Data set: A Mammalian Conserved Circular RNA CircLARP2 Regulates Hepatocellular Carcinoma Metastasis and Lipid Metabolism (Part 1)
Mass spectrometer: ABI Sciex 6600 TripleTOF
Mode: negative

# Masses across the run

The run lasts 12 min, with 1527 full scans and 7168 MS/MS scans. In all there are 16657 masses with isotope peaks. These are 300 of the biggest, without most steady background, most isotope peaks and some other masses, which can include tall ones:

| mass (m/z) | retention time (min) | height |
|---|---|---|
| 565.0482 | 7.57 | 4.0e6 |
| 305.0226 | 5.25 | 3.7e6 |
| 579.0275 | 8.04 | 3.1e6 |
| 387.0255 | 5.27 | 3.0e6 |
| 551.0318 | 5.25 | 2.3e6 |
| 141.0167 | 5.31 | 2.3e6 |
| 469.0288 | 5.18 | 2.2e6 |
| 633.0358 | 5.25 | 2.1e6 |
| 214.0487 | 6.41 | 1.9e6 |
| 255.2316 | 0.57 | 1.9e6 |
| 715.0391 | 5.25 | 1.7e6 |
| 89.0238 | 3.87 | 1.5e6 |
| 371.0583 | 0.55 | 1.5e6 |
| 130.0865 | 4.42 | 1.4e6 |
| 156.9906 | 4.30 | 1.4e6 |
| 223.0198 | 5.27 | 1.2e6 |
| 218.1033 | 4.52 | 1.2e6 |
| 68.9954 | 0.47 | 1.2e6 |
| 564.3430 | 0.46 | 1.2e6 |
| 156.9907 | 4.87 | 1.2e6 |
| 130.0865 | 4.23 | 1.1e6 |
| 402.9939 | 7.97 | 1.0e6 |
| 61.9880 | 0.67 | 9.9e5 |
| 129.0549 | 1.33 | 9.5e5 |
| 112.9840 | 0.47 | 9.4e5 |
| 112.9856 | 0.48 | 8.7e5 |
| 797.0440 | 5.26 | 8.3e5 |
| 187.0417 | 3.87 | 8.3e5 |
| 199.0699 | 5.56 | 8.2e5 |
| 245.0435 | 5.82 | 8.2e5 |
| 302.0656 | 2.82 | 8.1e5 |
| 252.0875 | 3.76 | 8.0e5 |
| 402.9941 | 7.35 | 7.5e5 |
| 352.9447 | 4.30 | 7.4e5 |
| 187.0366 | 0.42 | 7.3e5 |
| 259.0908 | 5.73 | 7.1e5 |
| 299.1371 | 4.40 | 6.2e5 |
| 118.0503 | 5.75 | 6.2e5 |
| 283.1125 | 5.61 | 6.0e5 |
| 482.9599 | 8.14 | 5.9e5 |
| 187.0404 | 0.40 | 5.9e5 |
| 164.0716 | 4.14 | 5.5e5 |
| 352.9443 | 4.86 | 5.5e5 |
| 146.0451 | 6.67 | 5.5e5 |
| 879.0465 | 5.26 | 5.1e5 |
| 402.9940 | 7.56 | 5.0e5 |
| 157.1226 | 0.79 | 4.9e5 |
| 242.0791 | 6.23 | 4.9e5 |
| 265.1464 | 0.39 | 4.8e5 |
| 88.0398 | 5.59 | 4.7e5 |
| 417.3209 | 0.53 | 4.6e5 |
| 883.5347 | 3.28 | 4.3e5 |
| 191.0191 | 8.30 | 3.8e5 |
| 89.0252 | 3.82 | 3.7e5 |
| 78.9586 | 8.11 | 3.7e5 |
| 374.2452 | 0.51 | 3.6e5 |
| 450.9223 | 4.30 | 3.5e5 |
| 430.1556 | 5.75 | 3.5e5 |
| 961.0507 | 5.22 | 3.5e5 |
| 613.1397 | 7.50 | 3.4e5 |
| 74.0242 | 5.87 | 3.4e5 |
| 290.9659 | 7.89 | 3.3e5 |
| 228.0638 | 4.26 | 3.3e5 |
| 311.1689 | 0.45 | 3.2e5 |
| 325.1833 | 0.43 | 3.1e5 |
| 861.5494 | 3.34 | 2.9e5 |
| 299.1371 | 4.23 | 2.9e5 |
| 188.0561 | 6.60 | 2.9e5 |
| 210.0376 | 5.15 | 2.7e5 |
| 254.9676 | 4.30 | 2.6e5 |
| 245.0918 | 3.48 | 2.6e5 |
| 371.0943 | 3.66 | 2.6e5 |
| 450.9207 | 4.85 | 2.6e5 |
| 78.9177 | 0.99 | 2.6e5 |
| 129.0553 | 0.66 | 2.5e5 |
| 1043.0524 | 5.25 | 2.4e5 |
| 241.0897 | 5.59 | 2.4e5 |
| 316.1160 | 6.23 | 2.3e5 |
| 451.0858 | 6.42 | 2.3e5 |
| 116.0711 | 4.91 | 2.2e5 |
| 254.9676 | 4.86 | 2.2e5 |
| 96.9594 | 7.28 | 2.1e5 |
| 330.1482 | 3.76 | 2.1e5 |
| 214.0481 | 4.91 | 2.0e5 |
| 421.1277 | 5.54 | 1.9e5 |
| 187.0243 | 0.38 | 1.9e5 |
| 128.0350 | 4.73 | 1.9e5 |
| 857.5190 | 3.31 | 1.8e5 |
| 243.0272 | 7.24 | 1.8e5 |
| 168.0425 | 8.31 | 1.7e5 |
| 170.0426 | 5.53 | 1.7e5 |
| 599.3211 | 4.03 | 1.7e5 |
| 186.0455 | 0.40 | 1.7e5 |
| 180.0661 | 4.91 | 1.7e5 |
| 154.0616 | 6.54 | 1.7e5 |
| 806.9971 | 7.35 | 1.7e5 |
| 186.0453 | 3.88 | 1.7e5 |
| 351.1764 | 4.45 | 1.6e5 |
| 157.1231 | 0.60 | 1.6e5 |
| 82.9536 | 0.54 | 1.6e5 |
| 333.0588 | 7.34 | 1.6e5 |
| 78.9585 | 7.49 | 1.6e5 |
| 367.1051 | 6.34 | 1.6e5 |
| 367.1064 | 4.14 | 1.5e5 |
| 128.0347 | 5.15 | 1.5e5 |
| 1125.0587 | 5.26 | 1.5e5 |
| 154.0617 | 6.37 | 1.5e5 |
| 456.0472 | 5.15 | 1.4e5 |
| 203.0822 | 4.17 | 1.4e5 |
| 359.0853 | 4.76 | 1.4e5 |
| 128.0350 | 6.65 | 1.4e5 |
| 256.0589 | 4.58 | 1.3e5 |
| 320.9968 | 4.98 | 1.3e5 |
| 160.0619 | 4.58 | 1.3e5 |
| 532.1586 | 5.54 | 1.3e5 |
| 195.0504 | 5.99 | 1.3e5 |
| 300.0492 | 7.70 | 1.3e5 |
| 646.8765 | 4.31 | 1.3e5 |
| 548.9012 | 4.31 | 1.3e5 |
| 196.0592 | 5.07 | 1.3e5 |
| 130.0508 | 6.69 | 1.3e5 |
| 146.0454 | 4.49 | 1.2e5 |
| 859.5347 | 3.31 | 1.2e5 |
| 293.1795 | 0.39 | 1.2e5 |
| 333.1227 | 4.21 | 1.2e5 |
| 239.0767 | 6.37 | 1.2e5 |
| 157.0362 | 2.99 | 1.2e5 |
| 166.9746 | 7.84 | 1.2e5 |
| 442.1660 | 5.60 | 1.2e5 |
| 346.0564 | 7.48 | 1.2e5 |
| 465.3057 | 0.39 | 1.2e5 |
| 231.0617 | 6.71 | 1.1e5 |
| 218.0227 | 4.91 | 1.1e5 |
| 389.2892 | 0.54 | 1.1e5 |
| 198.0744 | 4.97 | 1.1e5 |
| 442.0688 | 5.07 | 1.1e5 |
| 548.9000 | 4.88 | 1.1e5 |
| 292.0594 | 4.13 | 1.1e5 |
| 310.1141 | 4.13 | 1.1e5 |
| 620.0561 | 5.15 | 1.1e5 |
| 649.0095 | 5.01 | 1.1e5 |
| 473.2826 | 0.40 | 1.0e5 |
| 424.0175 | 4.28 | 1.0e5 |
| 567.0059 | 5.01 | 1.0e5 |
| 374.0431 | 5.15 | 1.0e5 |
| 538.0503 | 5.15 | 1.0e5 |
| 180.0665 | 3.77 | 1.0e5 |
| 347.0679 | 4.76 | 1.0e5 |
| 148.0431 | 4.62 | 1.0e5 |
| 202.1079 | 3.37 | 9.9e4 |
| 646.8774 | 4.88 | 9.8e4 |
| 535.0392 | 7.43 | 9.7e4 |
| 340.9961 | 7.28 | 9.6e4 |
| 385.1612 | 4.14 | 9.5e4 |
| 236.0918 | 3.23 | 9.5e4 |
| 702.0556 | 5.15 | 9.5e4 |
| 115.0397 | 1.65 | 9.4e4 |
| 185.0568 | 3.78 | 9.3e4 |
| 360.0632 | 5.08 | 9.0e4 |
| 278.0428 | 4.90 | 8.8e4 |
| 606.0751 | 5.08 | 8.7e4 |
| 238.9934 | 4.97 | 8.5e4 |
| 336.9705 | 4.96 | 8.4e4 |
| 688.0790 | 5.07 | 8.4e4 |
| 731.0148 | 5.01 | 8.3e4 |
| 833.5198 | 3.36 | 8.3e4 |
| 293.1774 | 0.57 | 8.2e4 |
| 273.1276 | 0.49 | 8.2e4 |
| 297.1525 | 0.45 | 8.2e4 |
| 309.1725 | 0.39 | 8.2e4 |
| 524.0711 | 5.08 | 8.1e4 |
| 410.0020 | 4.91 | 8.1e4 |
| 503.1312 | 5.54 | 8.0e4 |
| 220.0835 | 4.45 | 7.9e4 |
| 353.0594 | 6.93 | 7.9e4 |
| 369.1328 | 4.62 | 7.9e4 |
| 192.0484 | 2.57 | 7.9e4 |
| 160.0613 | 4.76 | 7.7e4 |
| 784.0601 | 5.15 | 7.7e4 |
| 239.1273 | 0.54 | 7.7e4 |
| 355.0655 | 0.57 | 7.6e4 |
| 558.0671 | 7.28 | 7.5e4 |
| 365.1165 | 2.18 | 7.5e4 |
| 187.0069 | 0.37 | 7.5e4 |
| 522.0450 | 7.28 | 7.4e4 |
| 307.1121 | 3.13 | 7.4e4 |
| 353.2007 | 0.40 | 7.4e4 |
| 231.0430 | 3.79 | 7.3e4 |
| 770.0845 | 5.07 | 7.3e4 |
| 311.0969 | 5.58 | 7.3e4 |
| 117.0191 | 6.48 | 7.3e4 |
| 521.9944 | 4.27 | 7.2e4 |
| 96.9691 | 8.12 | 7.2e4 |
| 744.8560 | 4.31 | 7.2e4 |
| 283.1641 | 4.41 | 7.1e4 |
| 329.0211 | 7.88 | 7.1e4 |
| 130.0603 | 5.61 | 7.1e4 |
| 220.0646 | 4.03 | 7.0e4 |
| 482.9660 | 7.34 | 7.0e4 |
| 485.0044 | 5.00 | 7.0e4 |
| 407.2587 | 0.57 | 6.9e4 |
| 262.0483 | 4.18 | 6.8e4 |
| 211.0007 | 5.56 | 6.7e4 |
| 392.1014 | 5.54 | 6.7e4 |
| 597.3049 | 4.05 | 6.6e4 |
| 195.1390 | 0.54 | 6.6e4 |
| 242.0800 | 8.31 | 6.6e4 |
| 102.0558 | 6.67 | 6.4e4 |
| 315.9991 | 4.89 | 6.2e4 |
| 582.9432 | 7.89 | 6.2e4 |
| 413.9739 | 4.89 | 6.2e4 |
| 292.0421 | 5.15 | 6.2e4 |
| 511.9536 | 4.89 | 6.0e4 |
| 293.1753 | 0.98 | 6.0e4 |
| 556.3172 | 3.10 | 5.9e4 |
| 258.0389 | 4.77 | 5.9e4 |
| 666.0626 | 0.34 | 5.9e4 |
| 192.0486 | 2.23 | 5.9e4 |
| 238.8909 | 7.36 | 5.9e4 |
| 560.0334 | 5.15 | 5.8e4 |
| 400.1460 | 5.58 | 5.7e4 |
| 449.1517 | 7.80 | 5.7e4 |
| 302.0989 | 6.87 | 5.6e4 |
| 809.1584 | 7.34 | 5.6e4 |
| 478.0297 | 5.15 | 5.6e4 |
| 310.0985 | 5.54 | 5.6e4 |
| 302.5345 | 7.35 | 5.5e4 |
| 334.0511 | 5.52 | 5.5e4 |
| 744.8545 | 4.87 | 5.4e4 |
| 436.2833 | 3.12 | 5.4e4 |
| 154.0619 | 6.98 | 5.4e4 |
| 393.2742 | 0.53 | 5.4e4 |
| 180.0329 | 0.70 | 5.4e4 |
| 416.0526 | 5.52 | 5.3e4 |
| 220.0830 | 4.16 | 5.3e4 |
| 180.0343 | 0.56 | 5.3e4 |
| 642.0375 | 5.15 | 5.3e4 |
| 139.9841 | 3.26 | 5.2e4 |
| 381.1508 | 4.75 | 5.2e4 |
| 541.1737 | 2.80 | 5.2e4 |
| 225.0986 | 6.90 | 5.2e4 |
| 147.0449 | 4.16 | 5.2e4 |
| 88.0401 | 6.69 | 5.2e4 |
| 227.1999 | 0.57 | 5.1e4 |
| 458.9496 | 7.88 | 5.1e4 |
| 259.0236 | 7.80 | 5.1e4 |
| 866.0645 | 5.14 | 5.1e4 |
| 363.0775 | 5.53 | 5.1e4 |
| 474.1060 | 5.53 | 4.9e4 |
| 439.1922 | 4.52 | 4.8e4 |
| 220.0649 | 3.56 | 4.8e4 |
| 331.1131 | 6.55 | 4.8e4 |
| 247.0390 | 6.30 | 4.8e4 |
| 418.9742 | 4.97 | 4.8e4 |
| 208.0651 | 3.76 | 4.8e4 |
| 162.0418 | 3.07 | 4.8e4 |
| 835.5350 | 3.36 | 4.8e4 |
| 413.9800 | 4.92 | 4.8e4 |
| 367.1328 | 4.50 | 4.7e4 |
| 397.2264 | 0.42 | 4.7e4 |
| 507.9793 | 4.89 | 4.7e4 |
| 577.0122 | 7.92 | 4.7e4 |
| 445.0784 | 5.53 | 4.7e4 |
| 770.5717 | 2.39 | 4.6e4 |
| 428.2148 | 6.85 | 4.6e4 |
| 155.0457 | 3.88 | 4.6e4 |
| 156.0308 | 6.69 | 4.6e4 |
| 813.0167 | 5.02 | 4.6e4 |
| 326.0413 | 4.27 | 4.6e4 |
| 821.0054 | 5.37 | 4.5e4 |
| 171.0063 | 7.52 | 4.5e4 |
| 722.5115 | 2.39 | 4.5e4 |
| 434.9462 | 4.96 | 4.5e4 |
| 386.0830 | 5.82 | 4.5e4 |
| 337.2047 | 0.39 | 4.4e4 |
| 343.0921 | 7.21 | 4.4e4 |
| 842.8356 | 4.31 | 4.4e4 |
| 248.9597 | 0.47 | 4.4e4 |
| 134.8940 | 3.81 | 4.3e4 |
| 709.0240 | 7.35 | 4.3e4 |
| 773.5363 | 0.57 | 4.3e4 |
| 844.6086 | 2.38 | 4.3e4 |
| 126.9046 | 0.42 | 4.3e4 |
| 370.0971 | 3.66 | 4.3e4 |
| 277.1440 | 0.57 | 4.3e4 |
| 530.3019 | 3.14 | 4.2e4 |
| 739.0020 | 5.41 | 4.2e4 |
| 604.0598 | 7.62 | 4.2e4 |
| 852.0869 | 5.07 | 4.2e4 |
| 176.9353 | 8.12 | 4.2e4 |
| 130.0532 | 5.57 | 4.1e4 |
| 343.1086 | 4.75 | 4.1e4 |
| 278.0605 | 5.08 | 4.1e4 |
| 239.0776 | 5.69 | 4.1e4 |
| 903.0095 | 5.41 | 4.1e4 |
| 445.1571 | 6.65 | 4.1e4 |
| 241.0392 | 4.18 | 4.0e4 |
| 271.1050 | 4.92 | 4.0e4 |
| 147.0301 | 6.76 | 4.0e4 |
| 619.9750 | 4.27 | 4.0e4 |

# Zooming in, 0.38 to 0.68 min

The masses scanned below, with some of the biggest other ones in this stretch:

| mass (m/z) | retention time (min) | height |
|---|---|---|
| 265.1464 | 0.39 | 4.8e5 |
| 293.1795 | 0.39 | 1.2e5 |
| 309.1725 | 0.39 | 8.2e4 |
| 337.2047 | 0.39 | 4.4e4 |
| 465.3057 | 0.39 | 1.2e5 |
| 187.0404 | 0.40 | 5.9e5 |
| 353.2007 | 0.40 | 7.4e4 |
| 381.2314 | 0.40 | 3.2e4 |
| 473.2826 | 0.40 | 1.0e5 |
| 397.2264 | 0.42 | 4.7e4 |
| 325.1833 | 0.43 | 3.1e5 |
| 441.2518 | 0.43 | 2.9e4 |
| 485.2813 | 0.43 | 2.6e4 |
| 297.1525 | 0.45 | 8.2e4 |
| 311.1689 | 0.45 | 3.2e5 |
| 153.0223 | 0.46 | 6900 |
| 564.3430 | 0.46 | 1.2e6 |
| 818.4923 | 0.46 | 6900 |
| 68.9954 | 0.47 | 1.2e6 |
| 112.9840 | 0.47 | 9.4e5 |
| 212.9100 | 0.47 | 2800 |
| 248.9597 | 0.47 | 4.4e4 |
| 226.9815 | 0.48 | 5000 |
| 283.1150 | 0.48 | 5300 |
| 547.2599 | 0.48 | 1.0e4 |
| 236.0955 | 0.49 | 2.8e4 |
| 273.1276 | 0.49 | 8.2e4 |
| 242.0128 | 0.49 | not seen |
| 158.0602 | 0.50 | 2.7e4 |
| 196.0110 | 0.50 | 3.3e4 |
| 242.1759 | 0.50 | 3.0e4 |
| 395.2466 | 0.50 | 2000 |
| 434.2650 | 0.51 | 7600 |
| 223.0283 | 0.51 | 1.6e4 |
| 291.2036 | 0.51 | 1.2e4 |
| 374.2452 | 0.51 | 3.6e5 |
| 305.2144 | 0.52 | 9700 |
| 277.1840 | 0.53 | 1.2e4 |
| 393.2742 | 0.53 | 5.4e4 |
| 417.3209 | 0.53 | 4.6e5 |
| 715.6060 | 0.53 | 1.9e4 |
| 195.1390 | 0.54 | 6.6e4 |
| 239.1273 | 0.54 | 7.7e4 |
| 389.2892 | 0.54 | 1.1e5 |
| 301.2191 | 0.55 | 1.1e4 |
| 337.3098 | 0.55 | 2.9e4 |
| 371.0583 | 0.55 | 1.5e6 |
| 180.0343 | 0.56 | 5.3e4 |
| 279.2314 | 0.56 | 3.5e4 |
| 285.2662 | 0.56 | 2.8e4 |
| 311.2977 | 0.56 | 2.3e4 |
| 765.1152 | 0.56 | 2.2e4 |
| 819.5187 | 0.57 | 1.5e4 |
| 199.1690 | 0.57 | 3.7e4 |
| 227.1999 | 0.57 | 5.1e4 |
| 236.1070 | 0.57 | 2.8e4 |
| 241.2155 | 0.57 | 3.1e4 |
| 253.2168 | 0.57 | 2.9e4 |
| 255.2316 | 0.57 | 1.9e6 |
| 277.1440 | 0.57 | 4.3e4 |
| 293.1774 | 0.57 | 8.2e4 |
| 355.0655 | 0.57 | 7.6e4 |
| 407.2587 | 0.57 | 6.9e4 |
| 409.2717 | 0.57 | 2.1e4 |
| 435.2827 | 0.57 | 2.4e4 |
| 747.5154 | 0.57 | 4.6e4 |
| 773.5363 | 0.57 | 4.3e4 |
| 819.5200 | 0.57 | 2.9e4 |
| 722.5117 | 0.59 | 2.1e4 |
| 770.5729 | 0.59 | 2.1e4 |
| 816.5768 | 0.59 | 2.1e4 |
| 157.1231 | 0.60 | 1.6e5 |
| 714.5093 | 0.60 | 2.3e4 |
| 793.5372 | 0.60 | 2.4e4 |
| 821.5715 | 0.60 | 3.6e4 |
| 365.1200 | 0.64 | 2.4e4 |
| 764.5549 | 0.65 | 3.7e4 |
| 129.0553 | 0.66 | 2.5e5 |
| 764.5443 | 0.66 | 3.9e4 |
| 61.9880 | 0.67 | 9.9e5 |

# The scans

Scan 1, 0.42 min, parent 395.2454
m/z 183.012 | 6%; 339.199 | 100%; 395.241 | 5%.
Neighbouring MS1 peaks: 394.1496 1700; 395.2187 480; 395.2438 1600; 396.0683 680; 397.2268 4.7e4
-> Tentative formulas, best first: C19H39O6S-, score 0.25.

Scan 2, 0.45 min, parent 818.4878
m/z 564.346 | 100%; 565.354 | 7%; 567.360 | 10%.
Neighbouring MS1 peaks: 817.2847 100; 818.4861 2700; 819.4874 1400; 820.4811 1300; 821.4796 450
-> [M+Cl]- of C48H69N3O6, probably Irganox 3114, CC(C)(C)c1cc(Cn2c(=O)n(Cc3cc(C(C)(C)C)c(O)c(C(C)(C)C)c3)c(=O)n(Cc3cc(C(C)(C)C)c(O)c(C(C)(C)C)c3)c2=O)cc(C(C)(C)C)c1O.

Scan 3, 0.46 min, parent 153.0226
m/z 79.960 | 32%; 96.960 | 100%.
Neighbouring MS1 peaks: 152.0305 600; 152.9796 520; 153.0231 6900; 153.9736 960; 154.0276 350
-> Ion C4H9O4S-, likely [M-H]- of C4H10O4S; structure open.
Assigned peaks:
- m/z 96.960 HO4S- (C4H8 lost)
Ranked candidates for C4H10O4S [M-H]-:
- Butyl hydrogen sulfate, CCCCOS(=O)(=O)O 0.36
- 2-methylpropyl hydrogen sulfate, CC(C)COS(=O)(=O)O 0.05
- not listed 0.59

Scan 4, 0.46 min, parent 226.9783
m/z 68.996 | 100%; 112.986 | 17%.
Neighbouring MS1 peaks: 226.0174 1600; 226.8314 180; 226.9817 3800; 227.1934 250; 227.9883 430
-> Ion formula C4HF6O4-; adduct and structure open.
Assigned peaks:
- m/z 112.986 C2F3O2- (C2HF3O2 lost)
- m/z 68.996 CF3- (C3HF3O4 lost)

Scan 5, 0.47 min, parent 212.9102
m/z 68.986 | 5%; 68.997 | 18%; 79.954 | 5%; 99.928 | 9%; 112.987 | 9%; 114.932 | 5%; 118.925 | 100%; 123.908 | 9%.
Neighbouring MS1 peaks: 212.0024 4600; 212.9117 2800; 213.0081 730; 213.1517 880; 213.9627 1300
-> Reads as inorganic or metal-containing ion.

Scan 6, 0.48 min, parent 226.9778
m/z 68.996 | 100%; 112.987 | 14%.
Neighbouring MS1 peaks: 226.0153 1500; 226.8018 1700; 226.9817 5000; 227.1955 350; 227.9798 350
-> Ion formula C4HF6O4-; adduct and structure open.
Assigned peaks:
- m/z 68.996 CF3- (C3HF3O4 lost)

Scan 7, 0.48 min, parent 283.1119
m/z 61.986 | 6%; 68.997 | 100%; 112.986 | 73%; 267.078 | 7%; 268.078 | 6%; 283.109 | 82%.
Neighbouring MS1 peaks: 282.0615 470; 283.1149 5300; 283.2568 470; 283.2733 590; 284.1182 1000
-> Best ion formula, uncertain: C16H15N2O3-. A better scan would help confirm this. Some main peaks are unassigned, so the spectrum may be mixed.

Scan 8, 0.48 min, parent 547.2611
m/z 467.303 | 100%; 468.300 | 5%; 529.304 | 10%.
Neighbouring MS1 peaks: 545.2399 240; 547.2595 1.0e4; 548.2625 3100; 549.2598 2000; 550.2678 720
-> Losses from the precursor: SO3 to 467.303. Tentative formulas, best first: C26H45O8P2-, score 0.36.

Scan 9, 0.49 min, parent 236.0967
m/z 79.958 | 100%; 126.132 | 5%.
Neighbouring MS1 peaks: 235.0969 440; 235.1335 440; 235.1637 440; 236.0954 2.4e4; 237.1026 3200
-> Ion C9H18NO4S-, likely [M-H]- of C9H19NO4S; structure open.
Ranked candidates for C9H19NO4S [M-H]-:
- (dibutylamino)-oxomethanesulfonic acid, CCCCN(CCCC)C(=O)S(=O)(=O)O 0.11
- not listed 0.89

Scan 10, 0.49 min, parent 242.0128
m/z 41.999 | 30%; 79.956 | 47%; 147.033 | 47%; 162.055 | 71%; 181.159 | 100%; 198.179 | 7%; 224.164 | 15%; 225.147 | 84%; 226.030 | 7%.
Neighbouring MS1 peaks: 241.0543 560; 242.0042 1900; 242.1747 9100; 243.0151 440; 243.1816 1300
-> Ion formula C9H8NO5S-; adduct and structure open. A better scan would help confirm this.

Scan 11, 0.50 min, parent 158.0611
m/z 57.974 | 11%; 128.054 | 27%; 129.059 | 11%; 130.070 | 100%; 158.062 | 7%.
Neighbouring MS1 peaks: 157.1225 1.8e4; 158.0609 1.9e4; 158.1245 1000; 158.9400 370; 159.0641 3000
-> Ion C10H8NO-, likely [M-H]- of C10H9NO; structure open.

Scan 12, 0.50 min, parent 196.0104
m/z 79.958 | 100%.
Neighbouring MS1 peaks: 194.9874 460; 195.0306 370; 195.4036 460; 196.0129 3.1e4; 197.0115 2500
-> Ion C5H10NO3S2-, likely [M-H]- of C5H11NO3S2; structure open.
Ranked candidates for C5H11NO3S2 [M-H]-:
- CCN(CC)C(=S)S(=O)(=O)O (in silico) 0.15
- not listed 0.85

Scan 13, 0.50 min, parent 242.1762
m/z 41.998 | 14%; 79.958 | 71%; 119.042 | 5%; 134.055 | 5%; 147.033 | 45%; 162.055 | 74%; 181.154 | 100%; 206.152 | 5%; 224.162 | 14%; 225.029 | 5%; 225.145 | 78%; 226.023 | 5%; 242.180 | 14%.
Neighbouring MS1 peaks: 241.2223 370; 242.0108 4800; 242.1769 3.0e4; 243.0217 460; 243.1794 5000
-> Ion formula C13H24NO3-; adduct and structure open. A better scan would help confirm this. Some main peaks are unassigned, so the spectrum may be mixed.

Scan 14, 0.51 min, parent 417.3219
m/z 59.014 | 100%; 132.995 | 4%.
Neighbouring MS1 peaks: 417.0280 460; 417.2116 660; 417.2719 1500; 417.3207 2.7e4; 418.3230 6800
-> Ion formula C23H45O6-; adduct and structure open. A better scan would help confirm this.
Assigned peaks:
- m/z 59.014 C2H3O2-

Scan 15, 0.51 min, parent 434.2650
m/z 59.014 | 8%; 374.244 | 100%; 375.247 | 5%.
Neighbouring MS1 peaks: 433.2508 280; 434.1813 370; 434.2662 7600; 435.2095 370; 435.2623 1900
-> Ion C23H36N3O5-, likely [M+CH3COO]- of C21H33N3O3; structure open. Likely class: Benzene and substituted derivatives.
Assigned peaks:
- m/z 374.244 C21H32N3O3- (C2H4O2 lost)
- m/z 59.014 C2H3O2-
Ranked candidates for C21H33N3O3 [M+CH3COO]-:
- CC(C)(C)C(=O)Nc1cc(NC(=O)C(C)(C)C)cc(NC(=O)C(C)(C)C)c1 0.49
- N-[3,5-bis(3-methylbutanoylamino)phenyl]-3-methylbutanamide, CC(C)CC(=O)Nc1cc(NC(=O)CC(C)C)cc(NC(=O)CC(C)C)c1 0.04
- not listed 0.47

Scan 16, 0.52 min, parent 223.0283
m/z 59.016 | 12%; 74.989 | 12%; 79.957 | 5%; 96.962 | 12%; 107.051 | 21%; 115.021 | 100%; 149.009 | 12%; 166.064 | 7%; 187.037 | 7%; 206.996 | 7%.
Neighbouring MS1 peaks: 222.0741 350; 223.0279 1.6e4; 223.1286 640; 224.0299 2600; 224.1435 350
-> Tentative formulas, best first: C7H11O6S-, score 0.43.

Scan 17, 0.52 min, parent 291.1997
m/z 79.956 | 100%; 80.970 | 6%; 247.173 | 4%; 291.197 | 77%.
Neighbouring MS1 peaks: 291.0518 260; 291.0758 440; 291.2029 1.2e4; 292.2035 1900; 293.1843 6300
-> Best ion formula, uncertain: C15H31O3S-. This ion alone may not settle the call.
Assigned peaks:
- m/z 291.197 C15H31O3S- precursor
- m/z 247.173 C13H27O2S- (C2H4O lost)

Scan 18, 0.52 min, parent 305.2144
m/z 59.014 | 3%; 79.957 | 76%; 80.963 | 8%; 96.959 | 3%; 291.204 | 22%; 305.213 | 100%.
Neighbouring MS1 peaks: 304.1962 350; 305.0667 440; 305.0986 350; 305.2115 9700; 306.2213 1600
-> [M-H]- of C16H34O3S; a weak lead is 1-Hexadecanesulfonic acid, CCCCCCCCCCCCCCCCS(=O)(=O)O or something close to it.
Assigned peaks:
- m/z 305.213 C16H33O3S- precursor
- m/z 59.014 C2H3O2-

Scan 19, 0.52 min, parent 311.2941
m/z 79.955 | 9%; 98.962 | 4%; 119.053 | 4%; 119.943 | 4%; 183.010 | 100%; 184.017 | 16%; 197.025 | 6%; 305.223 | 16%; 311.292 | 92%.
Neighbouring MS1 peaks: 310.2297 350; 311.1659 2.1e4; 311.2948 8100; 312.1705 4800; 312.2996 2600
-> Best ion formula, uncertain: C20H39O2-. The spectrum may be mixed.

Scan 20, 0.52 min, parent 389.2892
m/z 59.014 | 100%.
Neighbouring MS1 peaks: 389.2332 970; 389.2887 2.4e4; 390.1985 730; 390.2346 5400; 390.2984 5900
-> Best ion formula, uncertain: C21H41O6-. A better scan would help confirm this.
Assigned peaks:
- m/z 59.014 C2H3O2-

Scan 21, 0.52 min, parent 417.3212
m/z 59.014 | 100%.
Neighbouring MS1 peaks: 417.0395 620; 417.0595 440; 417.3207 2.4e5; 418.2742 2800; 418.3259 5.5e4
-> Ion formula C23H45O6-; adduct and structure open. A better scan would help confirm this.
Assigned peaks:
- m/z 59.014 C2H3O2-

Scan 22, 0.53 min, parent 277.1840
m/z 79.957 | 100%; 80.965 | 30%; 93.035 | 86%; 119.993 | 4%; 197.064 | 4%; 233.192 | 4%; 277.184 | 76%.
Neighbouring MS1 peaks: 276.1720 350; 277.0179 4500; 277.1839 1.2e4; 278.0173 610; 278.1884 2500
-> Ion C14H29O3S-, likely [M-H]- of C14H30O3S; structure open.
Assigned peaks:
- m/z 277.184 C14H29O3S- precursor
- m/z 93.035 C6H5O-
- m/z 80.965 HO3S- (C14H28 lost)
Ranked candidates for C14H30O3S [M-H]-:
- tetradecane-1-sulfonic acid, CCCCCCCCCCCCCCS(=O)(=O)O 0.26
- C14-sas (tentative), CCCCCCCC(CCCCCC)S(=O)(=O)O 0.04
- tetradecane-5-sulfonic acid, CCCCCCCCCC(CCCC)S(=O)(=O)O 0.03
- tetradecane-6-sulfonic acid, CCCCCCCCC(CCCCC)S(=O)(=O)O 0.03
- not listed 0.64

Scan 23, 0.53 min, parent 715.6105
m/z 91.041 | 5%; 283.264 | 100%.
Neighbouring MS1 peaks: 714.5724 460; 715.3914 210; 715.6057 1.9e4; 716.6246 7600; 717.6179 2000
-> Best ion formula, uncertain: C42H83O8-.
Assigned peaks:
- m/z 283.264 C18H35O2-
- m/z 91.041 C3H7O3-

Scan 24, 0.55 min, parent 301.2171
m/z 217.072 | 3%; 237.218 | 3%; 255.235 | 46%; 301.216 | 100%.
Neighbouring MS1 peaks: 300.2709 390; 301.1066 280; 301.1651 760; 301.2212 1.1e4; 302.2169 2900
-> Best ion formula, uncertain: C20H29O2-.

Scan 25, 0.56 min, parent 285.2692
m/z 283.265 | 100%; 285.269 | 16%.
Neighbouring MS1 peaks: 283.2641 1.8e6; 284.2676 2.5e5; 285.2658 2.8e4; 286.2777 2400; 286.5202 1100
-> Best ion formula, uncertain: C18H35O2-. The selected precursor is its M+2 isotope peak.

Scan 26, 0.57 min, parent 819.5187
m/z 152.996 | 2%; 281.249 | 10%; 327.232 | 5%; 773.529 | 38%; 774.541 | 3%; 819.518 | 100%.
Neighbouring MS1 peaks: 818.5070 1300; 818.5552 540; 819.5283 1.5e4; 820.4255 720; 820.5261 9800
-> Lipid: PG 18:1_22:6 (C46H77O10P, [M-H]-).
Assigned peaks:
- m/z 819.518 C46H76O10P- precursor
- m/z 281.249 C18H33O2-
- m/z 152.996 C3H6O5P-

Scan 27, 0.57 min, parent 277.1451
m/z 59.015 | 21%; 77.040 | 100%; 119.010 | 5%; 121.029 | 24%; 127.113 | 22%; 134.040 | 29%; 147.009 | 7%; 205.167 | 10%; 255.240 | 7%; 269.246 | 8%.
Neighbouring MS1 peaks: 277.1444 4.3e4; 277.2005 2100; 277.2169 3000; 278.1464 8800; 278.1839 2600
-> Ion C16H21O4-, likely [M-H]- of C16H22O4; structure open.
Assigned peaks:
- m/z 127.113 C8H15O- (C8H6O3 lost)
- m/z 121.029 C7H5O2- (C9H16O2 lost)
- m/z 77.040 C6H5-
- m/z 59.015 C2H3O2-
Ranked candidates for C16H22O4 [M-H]-:
- Octyl hydrogen phthalate, CCCCCCCCOC(=O)c1ccccc1C(=O)O 0.19
- MEHP, CCCCC(CC)COC(=O)c1ccccc1C(=O)O 0.09
- not listed 0.72

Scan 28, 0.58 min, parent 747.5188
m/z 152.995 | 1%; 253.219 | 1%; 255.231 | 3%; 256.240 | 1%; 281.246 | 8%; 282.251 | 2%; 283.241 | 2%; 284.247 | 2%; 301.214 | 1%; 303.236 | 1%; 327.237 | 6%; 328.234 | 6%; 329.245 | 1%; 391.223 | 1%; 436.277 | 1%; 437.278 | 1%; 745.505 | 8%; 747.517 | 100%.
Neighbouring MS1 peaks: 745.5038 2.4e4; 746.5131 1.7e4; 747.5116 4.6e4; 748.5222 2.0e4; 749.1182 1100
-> [M-H]- of PG 16:0_18:1, C40H77O10P (rule-based lipid annotation).
Assigned peaks:
- m/z 747.517 C40H76O10P- precursor
- m/z 391.223 C19H36O6P-
- m/z 329.245 C22H33O2-
- m/z 283.241 C21H31-
- m/z 281.246 C18H33O2-
- m/z 255.231 C16H31O2-
- m/z 253.219 C16H29O2-
- m/z 152.995 C3H6O5P-

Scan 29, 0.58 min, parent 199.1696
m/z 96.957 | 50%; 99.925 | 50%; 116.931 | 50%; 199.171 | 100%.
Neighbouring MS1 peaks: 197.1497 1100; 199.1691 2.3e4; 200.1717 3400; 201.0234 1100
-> Best ion formula, uncertain: C12H23O2-. A better scan would help confirm this. Some main peaks are unassigned, so the spectrum may be mixed.

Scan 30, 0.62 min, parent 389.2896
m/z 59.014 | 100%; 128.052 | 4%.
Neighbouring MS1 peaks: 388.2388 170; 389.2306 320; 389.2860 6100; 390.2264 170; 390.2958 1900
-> Best ion formula, uncertain: C21H41O6-. A better scan would help confirm this.
Assigned peaks:
- m/z 59.014 C2H3O2-

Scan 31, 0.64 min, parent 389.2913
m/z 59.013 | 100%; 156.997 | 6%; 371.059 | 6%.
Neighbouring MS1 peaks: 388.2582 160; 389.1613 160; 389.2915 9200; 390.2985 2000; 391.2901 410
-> Best ion formula, uncertain: C21H41O6-. A better scan would help confirm this.
Assigned peaks:
- m/z 59.013 C2H3O2-

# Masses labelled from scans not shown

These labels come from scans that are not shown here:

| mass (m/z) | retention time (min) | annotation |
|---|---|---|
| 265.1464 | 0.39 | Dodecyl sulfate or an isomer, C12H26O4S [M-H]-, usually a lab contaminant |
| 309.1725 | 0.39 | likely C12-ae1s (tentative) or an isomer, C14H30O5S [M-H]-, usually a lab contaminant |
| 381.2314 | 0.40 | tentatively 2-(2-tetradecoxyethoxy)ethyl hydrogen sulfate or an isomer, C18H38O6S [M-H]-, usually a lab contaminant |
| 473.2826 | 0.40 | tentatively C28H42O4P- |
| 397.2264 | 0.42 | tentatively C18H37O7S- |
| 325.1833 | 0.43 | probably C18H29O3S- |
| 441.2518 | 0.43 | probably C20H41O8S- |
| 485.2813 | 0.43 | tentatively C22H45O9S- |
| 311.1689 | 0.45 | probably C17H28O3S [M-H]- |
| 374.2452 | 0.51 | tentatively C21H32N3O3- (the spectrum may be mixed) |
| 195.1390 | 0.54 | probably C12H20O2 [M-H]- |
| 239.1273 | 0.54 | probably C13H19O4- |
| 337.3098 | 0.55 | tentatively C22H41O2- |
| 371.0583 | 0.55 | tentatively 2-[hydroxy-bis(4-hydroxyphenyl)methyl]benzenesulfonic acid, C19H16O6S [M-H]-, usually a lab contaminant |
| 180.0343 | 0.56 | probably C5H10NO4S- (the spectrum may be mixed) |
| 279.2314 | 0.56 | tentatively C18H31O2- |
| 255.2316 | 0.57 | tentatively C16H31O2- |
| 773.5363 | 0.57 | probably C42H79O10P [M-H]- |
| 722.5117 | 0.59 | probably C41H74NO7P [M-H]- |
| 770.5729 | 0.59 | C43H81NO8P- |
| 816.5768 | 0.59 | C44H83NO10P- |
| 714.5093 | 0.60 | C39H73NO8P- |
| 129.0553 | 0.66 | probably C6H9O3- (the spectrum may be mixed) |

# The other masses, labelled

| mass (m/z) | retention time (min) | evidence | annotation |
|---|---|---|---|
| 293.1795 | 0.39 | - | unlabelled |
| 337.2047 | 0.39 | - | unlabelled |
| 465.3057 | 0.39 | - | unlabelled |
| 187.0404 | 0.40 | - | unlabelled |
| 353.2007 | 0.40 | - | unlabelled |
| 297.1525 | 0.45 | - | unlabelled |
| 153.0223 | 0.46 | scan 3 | probably C4H10O4S [M-H]- |
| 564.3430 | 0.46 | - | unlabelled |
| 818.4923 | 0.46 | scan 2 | likely Irganox 3114, C48H69N3O6 [M+Cl]-, usually a lab contaminant |
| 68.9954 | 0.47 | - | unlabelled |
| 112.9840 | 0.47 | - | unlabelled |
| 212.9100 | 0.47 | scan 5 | probably an inorganic or metal-containing ion |
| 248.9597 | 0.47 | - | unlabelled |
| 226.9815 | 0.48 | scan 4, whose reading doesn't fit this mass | unlabelled |
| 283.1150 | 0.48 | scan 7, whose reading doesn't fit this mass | unlabelled |
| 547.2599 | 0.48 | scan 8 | unlabelled |
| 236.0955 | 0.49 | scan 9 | probably C9H19NO4S [M-H]- |
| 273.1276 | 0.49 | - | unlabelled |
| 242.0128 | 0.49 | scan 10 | probably C9H8NO5S- (not in the survey scan, so doubtful) |
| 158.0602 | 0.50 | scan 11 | probably C10H9NO [M-H]- |
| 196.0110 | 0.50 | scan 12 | probably C5H11NO3S2 [M-H]- |
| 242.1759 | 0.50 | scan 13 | probably C13H24NO3- (the spectrum may be mixed) |
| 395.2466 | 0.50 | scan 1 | unlabelled |
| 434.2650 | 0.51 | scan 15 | probably C21H33N3O3 [M+CH3COO]- |
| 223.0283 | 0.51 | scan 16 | unlabelled |
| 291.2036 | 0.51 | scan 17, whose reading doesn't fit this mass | unlabelled |
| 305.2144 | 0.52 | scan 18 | tentatively 1-Hexadecanesulfonic acid or an isomer, C16H34O3S [M-H]-, usually a lab contaminant |
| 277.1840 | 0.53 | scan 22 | probably C14H30O3S [M-H]- |
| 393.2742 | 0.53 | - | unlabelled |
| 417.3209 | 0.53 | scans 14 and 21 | probably C23H45O6- |
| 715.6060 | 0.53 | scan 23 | tentatively C42H83O8- |
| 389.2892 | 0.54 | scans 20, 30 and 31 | tentatively C21H41O6- |
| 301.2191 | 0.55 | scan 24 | tentatively C20H29O2- |
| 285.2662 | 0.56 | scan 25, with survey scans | probably an isotope peak of 283.2640 |
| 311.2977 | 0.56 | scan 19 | tentatively C20H39O2- (the spectrum may be mixed) |
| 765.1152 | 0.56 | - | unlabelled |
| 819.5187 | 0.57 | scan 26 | PG 18:1_22:6 or its isomer BMP, C46H77O10P [M-H]- |
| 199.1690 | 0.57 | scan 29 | tentatively C12H23O2- (the spectrum may be mixed) |
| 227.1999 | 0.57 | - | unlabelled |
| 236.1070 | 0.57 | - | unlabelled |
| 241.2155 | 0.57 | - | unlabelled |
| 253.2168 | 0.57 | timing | probably an in-source fragment of the molecule that gives 747.5154 (PG 16:0_18:1 or its isomer BMP) |
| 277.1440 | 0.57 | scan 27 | probably C16H22O4 [M-H]- |
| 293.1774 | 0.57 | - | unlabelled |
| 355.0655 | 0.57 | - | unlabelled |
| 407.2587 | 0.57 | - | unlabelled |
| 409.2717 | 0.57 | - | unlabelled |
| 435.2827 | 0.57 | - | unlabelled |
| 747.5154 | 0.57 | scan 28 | PG 16:0_18:1 or its isomer BMP, C40H77O10P [M-H]- |
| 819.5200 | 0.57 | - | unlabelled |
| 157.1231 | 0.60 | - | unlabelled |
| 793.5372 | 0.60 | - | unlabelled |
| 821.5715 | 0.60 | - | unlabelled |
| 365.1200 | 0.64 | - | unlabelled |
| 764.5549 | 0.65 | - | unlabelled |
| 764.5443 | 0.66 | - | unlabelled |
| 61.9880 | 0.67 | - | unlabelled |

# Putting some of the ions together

- At 0.57 min, 2 masses probably come from one molecule, PG 16:0_18:1 or its isomer BMP (C40H77O10P): 747.5154 [M-H]- and 253.2168 fragment.